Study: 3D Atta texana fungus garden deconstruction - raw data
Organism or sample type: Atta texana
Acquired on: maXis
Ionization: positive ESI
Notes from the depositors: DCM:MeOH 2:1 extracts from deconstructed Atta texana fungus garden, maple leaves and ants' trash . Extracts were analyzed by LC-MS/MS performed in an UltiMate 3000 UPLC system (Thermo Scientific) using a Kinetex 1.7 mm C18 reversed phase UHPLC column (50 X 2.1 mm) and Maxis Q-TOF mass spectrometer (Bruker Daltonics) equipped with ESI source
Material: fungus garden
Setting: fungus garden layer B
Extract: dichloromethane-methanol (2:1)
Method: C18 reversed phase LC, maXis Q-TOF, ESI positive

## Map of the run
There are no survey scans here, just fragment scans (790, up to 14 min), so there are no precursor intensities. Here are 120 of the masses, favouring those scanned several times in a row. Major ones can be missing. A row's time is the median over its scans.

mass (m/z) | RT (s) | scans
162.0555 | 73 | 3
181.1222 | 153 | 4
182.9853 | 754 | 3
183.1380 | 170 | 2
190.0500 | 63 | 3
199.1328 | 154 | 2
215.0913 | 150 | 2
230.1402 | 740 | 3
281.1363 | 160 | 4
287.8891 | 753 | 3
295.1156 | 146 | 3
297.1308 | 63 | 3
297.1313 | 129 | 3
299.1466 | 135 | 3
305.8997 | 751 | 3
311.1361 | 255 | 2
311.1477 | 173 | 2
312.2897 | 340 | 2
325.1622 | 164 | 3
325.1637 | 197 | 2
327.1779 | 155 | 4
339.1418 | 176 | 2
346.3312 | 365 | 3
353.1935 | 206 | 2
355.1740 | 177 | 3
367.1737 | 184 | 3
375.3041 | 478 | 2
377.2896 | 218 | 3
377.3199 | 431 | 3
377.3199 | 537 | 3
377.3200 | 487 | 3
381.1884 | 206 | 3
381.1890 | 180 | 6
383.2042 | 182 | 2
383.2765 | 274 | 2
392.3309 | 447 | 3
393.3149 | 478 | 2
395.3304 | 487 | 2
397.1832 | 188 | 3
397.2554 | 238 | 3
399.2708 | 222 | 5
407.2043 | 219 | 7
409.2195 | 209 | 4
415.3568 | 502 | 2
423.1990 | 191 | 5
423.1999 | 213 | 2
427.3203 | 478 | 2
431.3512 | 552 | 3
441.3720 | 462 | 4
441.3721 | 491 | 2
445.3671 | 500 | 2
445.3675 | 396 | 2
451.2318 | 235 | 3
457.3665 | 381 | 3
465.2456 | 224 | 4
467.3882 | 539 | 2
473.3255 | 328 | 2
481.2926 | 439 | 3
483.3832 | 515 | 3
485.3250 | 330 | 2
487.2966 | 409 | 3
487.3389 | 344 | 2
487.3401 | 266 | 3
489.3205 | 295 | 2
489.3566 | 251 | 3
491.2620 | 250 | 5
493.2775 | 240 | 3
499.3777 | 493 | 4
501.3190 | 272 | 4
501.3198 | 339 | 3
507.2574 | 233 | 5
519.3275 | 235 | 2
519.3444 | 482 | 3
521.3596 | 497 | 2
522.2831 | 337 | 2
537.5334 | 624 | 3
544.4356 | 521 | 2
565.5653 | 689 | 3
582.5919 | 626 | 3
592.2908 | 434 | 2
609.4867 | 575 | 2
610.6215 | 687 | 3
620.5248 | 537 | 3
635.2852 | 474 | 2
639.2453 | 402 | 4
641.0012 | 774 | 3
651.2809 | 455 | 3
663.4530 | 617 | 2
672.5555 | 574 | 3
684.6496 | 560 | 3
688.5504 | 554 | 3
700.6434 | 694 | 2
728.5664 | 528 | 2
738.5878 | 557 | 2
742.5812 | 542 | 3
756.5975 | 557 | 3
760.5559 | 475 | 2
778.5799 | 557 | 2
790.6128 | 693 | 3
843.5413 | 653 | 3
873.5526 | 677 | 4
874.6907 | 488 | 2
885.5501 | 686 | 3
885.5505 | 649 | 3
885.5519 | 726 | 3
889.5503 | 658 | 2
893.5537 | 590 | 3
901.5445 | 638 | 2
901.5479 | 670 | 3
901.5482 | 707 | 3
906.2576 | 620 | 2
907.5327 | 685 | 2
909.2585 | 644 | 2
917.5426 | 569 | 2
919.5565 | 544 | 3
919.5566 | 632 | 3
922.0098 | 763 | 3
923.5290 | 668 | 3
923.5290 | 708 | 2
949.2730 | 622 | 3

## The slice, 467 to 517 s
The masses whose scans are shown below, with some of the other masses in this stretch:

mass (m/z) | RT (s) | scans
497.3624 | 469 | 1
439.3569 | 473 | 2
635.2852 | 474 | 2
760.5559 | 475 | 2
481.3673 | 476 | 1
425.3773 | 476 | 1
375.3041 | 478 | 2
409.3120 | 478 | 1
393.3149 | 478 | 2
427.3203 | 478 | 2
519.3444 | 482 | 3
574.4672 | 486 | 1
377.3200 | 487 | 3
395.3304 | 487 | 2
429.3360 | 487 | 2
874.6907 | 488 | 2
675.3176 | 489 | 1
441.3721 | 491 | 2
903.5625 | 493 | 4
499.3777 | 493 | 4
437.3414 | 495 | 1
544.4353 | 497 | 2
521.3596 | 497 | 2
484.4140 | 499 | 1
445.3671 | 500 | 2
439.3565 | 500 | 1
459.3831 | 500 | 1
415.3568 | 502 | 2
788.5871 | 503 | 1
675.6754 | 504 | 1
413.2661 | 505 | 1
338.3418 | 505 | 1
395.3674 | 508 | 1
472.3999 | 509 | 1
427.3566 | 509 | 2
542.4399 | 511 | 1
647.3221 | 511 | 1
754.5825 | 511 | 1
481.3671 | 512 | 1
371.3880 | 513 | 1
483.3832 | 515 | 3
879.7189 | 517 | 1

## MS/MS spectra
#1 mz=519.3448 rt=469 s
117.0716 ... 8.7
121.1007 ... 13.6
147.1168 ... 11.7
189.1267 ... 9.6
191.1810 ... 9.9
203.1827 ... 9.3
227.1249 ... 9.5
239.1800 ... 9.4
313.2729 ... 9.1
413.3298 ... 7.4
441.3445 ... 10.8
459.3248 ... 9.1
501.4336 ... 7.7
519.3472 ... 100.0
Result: The ion is C32H48NaO4+. This ion alone may not settle the call.

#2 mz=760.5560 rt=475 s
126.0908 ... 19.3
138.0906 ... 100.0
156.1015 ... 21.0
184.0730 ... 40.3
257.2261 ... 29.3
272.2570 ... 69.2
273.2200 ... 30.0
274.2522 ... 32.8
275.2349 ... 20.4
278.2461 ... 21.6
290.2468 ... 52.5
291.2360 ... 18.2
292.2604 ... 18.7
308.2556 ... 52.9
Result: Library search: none. No confident formula.

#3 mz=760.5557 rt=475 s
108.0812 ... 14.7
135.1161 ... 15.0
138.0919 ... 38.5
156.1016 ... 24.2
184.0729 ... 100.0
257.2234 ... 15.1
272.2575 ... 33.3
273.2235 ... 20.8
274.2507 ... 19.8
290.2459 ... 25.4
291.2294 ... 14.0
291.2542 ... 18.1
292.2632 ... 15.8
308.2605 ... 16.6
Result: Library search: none. No confident formula. Small ions: 138.0919 C8H12NO+, 135.1161 C10H15+, 108.0812 C7H10N+.

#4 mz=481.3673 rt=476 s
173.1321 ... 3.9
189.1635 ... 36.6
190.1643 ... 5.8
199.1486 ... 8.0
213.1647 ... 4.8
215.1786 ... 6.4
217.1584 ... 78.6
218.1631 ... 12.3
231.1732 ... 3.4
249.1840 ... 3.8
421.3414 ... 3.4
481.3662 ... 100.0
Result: The ion is C32H49O3+. (p = 0.93).
Peak formulas, by exact mass: 481.3662 C32H49O3+ precursor; 249.1840 C16H25O2+; 231.1732 C16H23O+; 217.1584 C15H21O+; 215.1786 C16H23+; 213.1647 C16H21+; 199.1486 C15H19+; 189.1635 C14H21+; 173.1321 C13H17+

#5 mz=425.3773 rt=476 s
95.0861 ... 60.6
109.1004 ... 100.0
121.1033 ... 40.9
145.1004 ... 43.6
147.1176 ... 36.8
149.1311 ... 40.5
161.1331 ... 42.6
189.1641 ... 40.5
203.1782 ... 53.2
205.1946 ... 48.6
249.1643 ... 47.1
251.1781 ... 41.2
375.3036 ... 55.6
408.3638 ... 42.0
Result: The ion is C30H49O+.

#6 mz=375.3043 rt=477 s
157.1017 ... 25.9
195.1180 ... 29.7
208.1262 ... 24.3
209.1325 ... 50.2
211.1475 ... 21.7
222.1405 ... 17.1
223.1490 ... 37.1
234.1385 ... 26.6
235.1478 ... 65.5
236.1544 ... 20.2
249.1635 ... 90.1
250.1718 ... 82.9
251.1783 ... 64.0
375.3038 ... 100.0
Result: Best ion formula, uncertain: C28H39+. This ion alone may not settle the call. (p = 0.73).
Peak formulas, by exact mass: 375.3038 C28H39+ precursor; 251.1783 C19H23+; 250.1718 C19H22+•; 249.1635 C19H21+; 235.1478 C18H19+; 223.1490 C17H19+; 222.1405 C17H18+•; 211.1475 C16H19+; 209.1325 C16H17+; 157.1017 C12H13+

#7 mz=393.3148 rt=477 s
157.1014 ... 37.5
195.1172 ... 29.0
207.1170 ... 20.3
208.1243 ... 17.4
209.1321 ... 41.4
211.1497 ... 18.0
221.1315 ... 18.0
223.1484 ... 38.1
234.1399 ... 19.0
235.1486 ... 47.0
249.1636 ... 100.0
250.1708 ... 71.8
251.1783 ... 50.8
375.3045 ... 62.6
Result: Best ion formula, uncertain: C28H41O+. (p = 0.86).
Peak formulas, by exact mass: 375.3045 C28H39+ (H2O lost); 251.1783 C19H23+; 250.1708 C19H22+•; 249.1636 C19H21+; 235.1486 C18H19+; 234.1399 C18H18+•; 223.1484 C17H19+; 221.1315 C17H17+; 209.1321 C16H17+; 208.1243 C16H16+•; 207.1170 C16H15+; 195.1172 C15H15+; 157.1014 C12H13+

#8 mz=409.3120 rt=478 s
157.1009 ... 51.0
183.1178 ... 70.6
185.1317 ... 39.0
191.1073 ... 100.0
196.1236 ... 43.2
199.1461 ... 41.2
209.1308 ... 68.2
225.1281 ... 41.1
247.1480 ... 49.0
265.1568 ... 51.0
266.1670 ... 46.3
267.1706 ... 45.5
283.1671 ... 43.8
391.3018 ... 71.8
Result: Best ion formula, uncertain: C28H41O2+. This scan alone may not settle the call.

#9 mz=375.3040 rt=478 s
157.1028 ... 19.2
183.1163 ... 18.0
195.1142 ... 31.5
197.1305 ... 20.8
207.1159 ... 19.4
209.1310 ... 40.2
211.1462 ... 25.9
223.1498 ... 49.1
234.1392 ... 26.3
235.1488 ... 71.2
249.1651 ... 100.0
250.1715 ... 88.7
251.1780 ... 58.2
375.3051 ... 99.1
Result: Best ion formula, uncertain: C28H39+. This ion alone may not settle the call.

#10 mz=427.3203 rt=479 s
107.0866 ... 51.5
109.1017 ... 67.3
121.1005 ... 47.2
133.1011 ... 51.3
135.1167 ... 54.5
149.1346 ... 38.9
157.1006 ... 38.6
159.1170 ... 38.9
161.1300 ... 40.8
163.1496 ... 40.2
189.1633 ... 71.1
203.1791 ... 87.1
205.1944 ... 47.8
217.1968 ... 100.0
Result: The ion is C28H43O3+. This scan alone may not settle the call. (p = 0.97).
Peak formulas, by exact mass: 205.1944 C15H25+; 203.1791 C15H23+; 189.1633 C14H21+; 159.1170 C12H15+; 157.1006 C12H13+; 135.1167 C10H15+; 133.1011 C10H13+; 121.1005 C9H13+; 109.1017 C8H13+

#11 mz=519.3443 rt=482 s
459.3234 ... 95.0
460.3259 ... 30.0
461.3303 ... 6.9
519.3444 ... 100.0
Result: The ion is C32H48NaO4+. This ion alone may not settle the call. (p = 0.94).
Peak formulas, by exact mass: 519.3444 C32H48NaO4+ precursor; 459.3234 C30H44NaO2+ (C2H4O2 lost)

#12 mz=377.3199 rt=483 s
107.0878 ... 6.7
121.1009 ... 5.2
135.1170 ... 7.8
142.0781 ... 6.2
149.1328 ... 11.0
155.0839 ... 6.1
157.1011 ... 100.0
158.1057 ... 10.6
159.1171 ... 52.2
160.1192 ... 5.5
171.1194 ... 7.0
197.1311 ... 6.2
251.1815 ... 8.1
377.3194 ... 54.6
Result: Best ion formula, uncertain: C28H41+. This scan alone may not settle the call. (p = 0.73).
Peak formulas, by exact mass: 377.3194 C28H41+ precursor; 159.1171 C12H15+; 157.1011 C12H13+; 149.1328 C11H17+; 135.1170 C10H15+; 121.1009 C9H13+

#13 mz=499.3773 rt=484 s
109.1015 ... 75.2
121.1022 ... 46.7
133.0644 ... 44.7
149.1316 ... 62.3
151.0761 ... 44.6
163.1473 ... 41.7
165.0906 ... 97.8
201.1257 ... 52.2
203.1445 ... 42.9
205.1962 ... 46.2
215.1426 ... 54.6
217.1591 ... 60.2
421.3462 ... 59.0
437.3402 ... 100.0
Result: The ion is C32H51O4+. (p = 1.00).
Peak formulas, by exact mass: 437.3402 C30H45O2+ (C2H6O2 lost); 421.3462 C30H45O+ (C2H6O3 lost); 217.1591 C15H21O+; 215.1426 C15H19O+; 165.0906 C10H13O2+; 163.1473 C12H19+; 151.0761 C9H11O2+; 149.1316 C11H17+; 133.0644 C9H9O+; 109.1015 C8H13+

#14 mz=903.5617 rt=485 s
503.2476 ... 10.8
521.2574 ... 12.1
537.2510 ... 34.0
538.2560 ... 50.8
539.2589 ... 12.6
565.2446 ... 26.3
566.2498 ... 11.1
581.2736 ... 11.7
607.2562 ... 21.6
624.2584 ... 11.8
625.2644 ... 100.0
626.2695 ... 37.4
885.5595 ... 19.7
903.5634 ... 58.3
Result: Likely formula C55H74N4O7 ([M+H]+, ion C55H75N4O7+). This scan alone may not settle the call. (p = 0.74).
Peak formulas, by exact mass: 903.5634 C55H75N4O7+ precursor; 625.2644 C35H37N4O7+; 624.2584 C35H36N4O7+•; 607.2562 C35H35N4O6+; 581.2736 C34H37N4O5+; 565.2446 C33H33N4O5+; 537.2510 C32H33N4O4+; 521.2574 C34H35NO4+•; 503.2476 C25H35N4O7+

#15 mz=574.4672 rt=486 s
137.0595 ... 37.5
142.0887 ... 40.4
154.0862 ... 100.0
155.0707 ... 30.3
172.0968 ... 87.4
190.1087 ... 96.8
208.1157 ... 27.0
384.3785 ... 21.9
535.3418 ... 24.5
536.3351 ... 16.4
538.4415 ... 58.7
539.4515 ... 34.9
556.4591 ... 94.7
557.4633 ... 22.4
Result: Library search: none. No confident formula. Small ions: 172.0968 C8H14NO3+, 155.0707 C8H11O3+, 154.0862 C8H12NO2+.

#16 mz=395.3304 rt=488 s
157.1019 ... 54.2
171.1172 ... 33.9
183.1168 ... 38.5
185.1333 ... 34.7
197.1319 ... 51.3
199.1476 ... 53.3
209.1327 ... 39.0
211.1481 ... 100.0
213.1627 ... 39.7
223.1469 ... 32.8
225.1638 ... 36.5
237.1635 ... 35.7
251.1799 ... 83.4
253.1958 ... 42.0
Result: The ion is C28H43O+. (p = 1.00).
Structure candidates, most likely first: Cerevisterol, CC(C)C(C)C=CC(C)C1CCC2C3=CC(O)C4(O)CC(O)CCC4(C)C3CCC21C as [M+H-2H2O]+ (0.17); ergosta-5,7,22,24(28)-tetraen-3beta-ol, C=C(C=CC(C)C1CCC2C3=CC=C4CC(O)CCC4(C)C3CCC21C)C(C)C as [M+H]+ (0.14); 2beta,3beta,12alpha-trihydroxyergosta-7,22-diene, CC(C)C(C)C=CC(C)C1CCC2C3=CCC4CC(O)C(O)CC4(C)C3CC(O)C21C as [M+H-2H2O]+ (0.06); none of these (0.63)
Peak formulas, by exact mass: 253.1958 C19H25+; 251.1799 C19H23+; 237.1635 C18H21+; 225.1638 C17H21+; 223.1469 C17H19+; 213.1627 C16H21+; 211.1481 C16H19+; 209.1327 C16H17+; 199.1476 C15H19+; 197.1319 C15H17+; 185.1333 C14H17+; 183.1168 C14H15+; 171.1172 C13H15+; 157.1019 C12H13+

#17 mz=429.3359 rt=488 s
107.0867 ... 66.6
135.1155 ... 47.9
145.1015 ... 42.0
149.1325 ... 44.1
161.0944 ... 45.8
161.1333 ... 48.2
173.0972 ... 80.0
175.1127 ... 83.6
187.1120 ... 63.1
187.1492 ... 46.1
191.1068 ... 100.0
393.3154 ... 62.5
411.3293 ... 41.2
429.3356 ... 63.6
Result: The ion is C28H45O3+. This scan alone may not settle the call.

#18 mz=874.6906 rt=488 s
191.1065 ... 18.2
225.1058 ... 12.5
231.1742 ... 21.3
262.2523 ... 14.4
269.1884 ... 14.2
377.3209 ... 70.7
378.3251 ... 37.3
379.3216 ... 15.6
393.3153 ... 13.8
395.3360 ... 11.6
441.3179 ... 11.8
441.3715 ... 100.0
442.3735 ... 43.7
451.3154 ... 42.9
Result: Best ion formula, uncertain: C56H92NO6+. (p = 0.81).
Peak formulas, by exact mass: 441.3715 C30H49O2+; 393.3153 C28H41O+; 379.3216 C24H43O3+; 377.3209 C28H41+; 269.1884 C19H25O+; 262.2523 C18H32N+; 231.1742 C16H23O+; 191.1065 C12H15O2+

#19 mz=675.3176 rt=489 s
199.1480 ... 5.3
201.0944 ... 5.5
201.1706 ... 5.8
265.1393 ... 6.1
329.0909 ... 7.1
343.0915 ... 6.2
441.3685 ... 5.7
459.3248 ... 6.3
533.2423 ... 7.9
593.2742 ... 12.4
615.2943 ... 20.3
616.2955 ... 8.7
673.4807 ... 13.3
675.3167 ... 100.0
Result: Best ion formula, uncertain: C40H43N4O6+. This scan alone may not settle the call. (p = 0.78).
Peak formulas, by exact mass: 675.3167 C40H43N4O6+ precursor; 615.2943 C38H39N4O4+ (C2H4O2 lost); 593.2742 C35H37N4O5+ (C5H6O lost); 533.2423 C34H33N2O4+; 343.0915 C17H15N2O6+; 329.0909 C20H13N2O3+; 265.1393 C10H21N2O6+; 201.1706 C9H21N4O+; 199.1480 C15H19+

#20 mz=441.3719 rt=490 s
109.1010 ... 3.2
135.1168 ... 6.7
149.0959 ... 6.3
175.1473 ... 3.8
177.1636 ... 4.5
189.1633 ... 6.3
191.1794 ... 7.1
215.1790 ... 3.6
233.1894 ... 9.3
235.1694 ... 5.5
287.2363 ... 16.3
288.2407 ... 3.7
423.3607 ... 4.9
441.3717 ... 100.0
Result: Tentative: 11-oxo-alpha-amyrin (C30H48O2, [M+H]+), CC1CCC2(C)CCC3(C)C(=CC(=O)C4C5(C)CCC(O)C(C)(C)C5CCC43C)C2C1C, or a close isomer.
Peak formulas, by exact mass: 441.3717 C30H49O2+ precursor; 423.3607 C30H47O+ (H2O lost); 287.2363 C20H31O+; 235.1694 C15H23O2+; 233.1894 C16H25O+; 215.1790 C16H23+; 191.1794 C14H23+; 189.1633 C14H21+; 177.1636 C13H21+; 175.1473 C13H19+; 149.0959 C10H13O+; 135.1168 C10H15+; 109.1010 C8H13+

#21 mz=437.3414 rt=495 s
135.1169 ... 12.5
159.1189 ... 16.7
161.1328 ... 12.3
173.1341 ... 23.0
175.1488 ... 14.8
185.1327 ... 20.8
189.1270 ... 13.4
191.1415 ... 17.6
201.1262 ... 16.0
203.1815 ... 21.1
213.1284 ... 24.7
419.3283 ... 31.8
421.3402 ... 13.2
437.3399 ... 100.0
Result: The ion is C30H45O2+.

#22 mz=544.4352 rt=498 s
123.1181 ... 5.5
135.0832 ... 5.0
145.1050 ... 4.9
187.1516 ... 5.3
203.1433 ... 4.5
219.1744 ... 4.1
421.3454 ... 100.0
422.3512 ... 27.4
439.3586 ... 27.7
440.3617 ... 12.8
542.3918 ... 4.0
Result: Likely formula C34H54O4 ([M+NH4]+, ion C34H58NO4+). Some main peaks are unassigned, so the spectrum may be mixed.

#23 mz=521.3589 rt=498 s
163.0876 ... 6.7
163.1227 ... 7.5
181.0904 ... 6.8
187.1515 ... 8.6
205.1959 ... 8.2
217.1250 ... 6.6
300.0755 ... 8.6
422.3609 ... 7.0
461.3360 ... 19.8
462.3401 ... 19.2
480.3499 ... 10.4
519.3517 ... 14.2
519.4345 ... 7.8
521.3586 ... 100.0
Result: Best ion formula, uncertain: C32H50NaO4+.

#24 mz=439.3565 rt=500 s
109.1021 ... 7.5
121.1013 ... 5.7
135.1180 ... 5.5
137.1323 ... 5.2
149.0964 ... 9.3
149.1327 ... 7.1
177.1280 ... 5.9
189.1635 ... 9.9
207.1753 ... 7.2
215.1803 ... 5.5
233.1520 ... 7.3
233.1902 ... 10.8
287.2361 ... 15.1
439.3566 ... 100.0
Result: Likely formula C30H46O2 ([M+H]+, ion C30H47O2+). (p = 0.96).
Peak formulas, by exact mass: 439.3566 C30H47O2+ precursor; 287.2361 C20H31O+; 233.1902 C16H25O+; 215.1803 C16H23+; 189.1635 C14H21+; 177.1280 C12H17O+; 149.1327 C11H17+; 149.0964 C10H13O+; 137.1323 C10H17+; 121.1013 C9H13+; 109.1021 C8H13+

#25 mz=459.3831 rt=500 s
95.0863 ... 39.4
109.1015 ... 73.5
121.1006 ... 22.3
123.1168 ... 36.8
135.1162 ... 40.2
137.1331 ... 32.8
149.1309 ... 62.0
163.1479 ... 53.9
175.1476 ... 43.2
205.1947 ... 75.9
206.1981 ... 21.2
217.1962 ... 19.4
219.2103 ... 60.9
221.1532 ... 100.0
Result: Level 3: related to the [M+H]+ ion of Alpha-Boswellic acid, CC1(C)CCC2(C)CCC3(C)C(=CCC4C5(C)CCC(O)C(C)(C(=O)O)C5CCC43C)C2C1, with +H2 (+2.0157 Da). Ion C30H51O3+, neutral C30H50O3. Treat the relationship as a lead only.
Peak formulas, by exact mass: 221.1532 C14H21O2+; 219.2103 C16H27+; 205.1947 C15H25+; 175.1476 C13H19+; 163.1479 C12H19+; 137.1331 C10H17+; 135.1162 C10H15+; 123.1168 C9H15+; 121.1006 C9H13+; 109.1015 C8H13+; 95.0863 C7H11+

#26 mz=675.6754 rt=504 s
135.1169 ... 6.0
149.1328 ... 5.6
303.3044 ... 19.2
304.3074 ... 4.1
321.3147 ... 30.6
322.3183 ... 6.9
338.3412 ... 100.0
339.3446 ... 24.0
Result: The ion is C44H87N2O2+. (p = 1.00).
Peak formulas, by exact mass: 338.3412 C22H44NO+; 321.3147 C22H41O+; 303.3044 C22H39+; 149.1328 C11H17+; 135.1169 C10H15+

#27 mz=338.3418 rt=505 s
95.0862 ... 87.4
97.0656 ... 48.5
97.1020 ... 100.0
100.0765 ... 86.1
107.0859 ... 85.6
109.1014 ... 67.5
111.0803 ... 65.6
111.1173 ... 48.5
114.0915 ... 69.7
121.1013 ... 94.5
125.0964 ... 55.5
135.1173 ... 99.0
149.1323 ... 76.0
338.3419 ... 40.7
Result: Tentatively the lipid FA 22:1 amide (C22H43NO, [M+H]+). (p = 0.51).
Peak formulas, by exact mass: 338.3419 C22H44NO+ precursor; 149.1323 C11H17+; 135.1173 C10H15+; 125.0964 C8H13O+; 121.1013 C9H13+; 114.0915 C6H12NO+; 111.1173 C8H15+; 111.0803 C7H11O+; 109.1014 C8H13+; 107.0859 C8H11+; 100.0765 C5H10NO+; 97.1020 C7H13+; 97.0656 C6H9O+; 95.0862 C7H11+

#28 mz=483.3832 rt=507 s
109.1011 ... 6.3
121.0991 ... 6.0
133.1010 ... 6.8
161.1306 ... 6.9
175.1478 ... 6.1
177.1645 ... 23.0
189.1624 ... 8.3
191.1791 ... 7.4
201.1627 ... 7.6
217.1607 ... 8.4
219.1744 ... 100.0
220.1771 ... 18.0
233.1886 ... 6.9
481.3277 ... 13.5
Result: Likely formula C32H50O3 ([M+H]+, ion C32H51O3+). (p = 0.94).
Peak formulas, by exact mass: 233.1886 C16H25O+; 219.1744 C15H23O+; 201.1627 C15H21+; 191.1791 C14H23+; 177.1645 C13H21+; 175.1478 C13H19+; 133.1010 C10H13+; 109.1011 C8H13+

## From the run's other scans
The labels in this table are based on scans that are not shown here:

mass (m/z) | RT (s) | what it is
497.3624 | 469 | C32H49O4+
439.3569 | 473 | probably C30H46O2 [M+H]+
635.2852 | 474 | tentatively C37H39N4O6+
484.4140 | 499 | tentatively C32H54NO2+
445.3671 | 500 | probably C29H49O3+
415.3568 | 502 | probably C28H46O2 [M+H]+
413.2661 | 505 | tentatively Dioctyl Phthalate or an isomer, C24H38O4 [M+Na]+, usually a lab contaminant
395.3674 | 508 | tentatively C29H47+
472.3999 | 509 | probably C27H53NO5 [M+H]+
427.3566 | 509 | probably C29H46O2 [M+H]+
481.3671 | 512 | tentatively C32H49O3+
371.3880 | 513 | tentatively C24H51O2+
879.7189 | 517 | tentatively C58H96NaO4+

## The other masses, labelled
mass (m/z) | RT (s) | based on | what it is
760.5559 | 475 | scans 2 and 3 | unknown
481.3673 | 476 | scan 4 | C32H49O3+
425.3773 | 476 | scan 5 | probably C30H49O+
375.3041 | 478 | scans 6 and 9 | tentatively C28H39+
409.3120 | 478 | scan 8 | tentatively C28H41O2+
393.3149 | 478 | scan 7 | tentatively C28H41O+
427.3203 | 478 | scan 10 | probably C28H43O3+
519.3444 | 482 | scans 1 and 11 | probably C32H48NaO4+
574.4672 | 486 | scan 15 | unknown
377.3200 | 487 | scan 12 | tentatively C28H41+
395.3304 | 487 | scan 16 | C28H43O+
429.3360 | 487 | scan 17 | probably C28H45O3+
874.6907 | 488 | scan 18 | tentatively C56H92NO6+
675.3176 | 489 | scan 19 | tentatively C40H43N4O6+
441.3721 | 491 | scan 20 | tentatively 11-oxo-alpha-amyrin or an isomer, C30H48O2 [M+H]+
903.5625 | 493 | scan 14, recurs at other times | probably C55H74N4O7 [M+H]+ (perhaps background, or a peak's tail)
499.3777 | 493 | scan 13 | C32H51O4+
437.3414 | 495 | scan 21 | probably C30H45O2+
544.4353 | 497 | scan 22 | probably C34H54O4 [M+NH4]+ (the spectrum may be mixed)
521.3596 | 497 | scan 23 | tentatively C32H50NaO4+
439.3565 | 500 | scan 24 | probably C30H46O2 [M+H]+
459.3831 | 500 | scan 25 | probably C30H50O3 [M+H]+
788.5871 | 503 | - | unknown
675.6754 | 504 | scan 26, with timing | probably [2M+H]+ of the molecule that gives 338.3418 (tentatively FA 22:1 amide), usually a lab contaminant
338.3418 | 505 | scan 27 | tentatively FA 22:1 amide, C22H43NO [M+H]+, usually a lab contaminant
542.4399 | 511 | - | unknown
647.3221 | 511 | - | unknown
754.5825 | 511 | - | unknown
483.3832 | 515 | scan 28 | probably C32H50O3 [M+H]+

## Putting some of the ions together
- At 505 s, 2 masses probably come from one molecule, tentatively FA 22:1 amide (C22H43NO), usually a lab contaminant: 338.3418 [M+H]+ and 675.6754 [2M+H]+.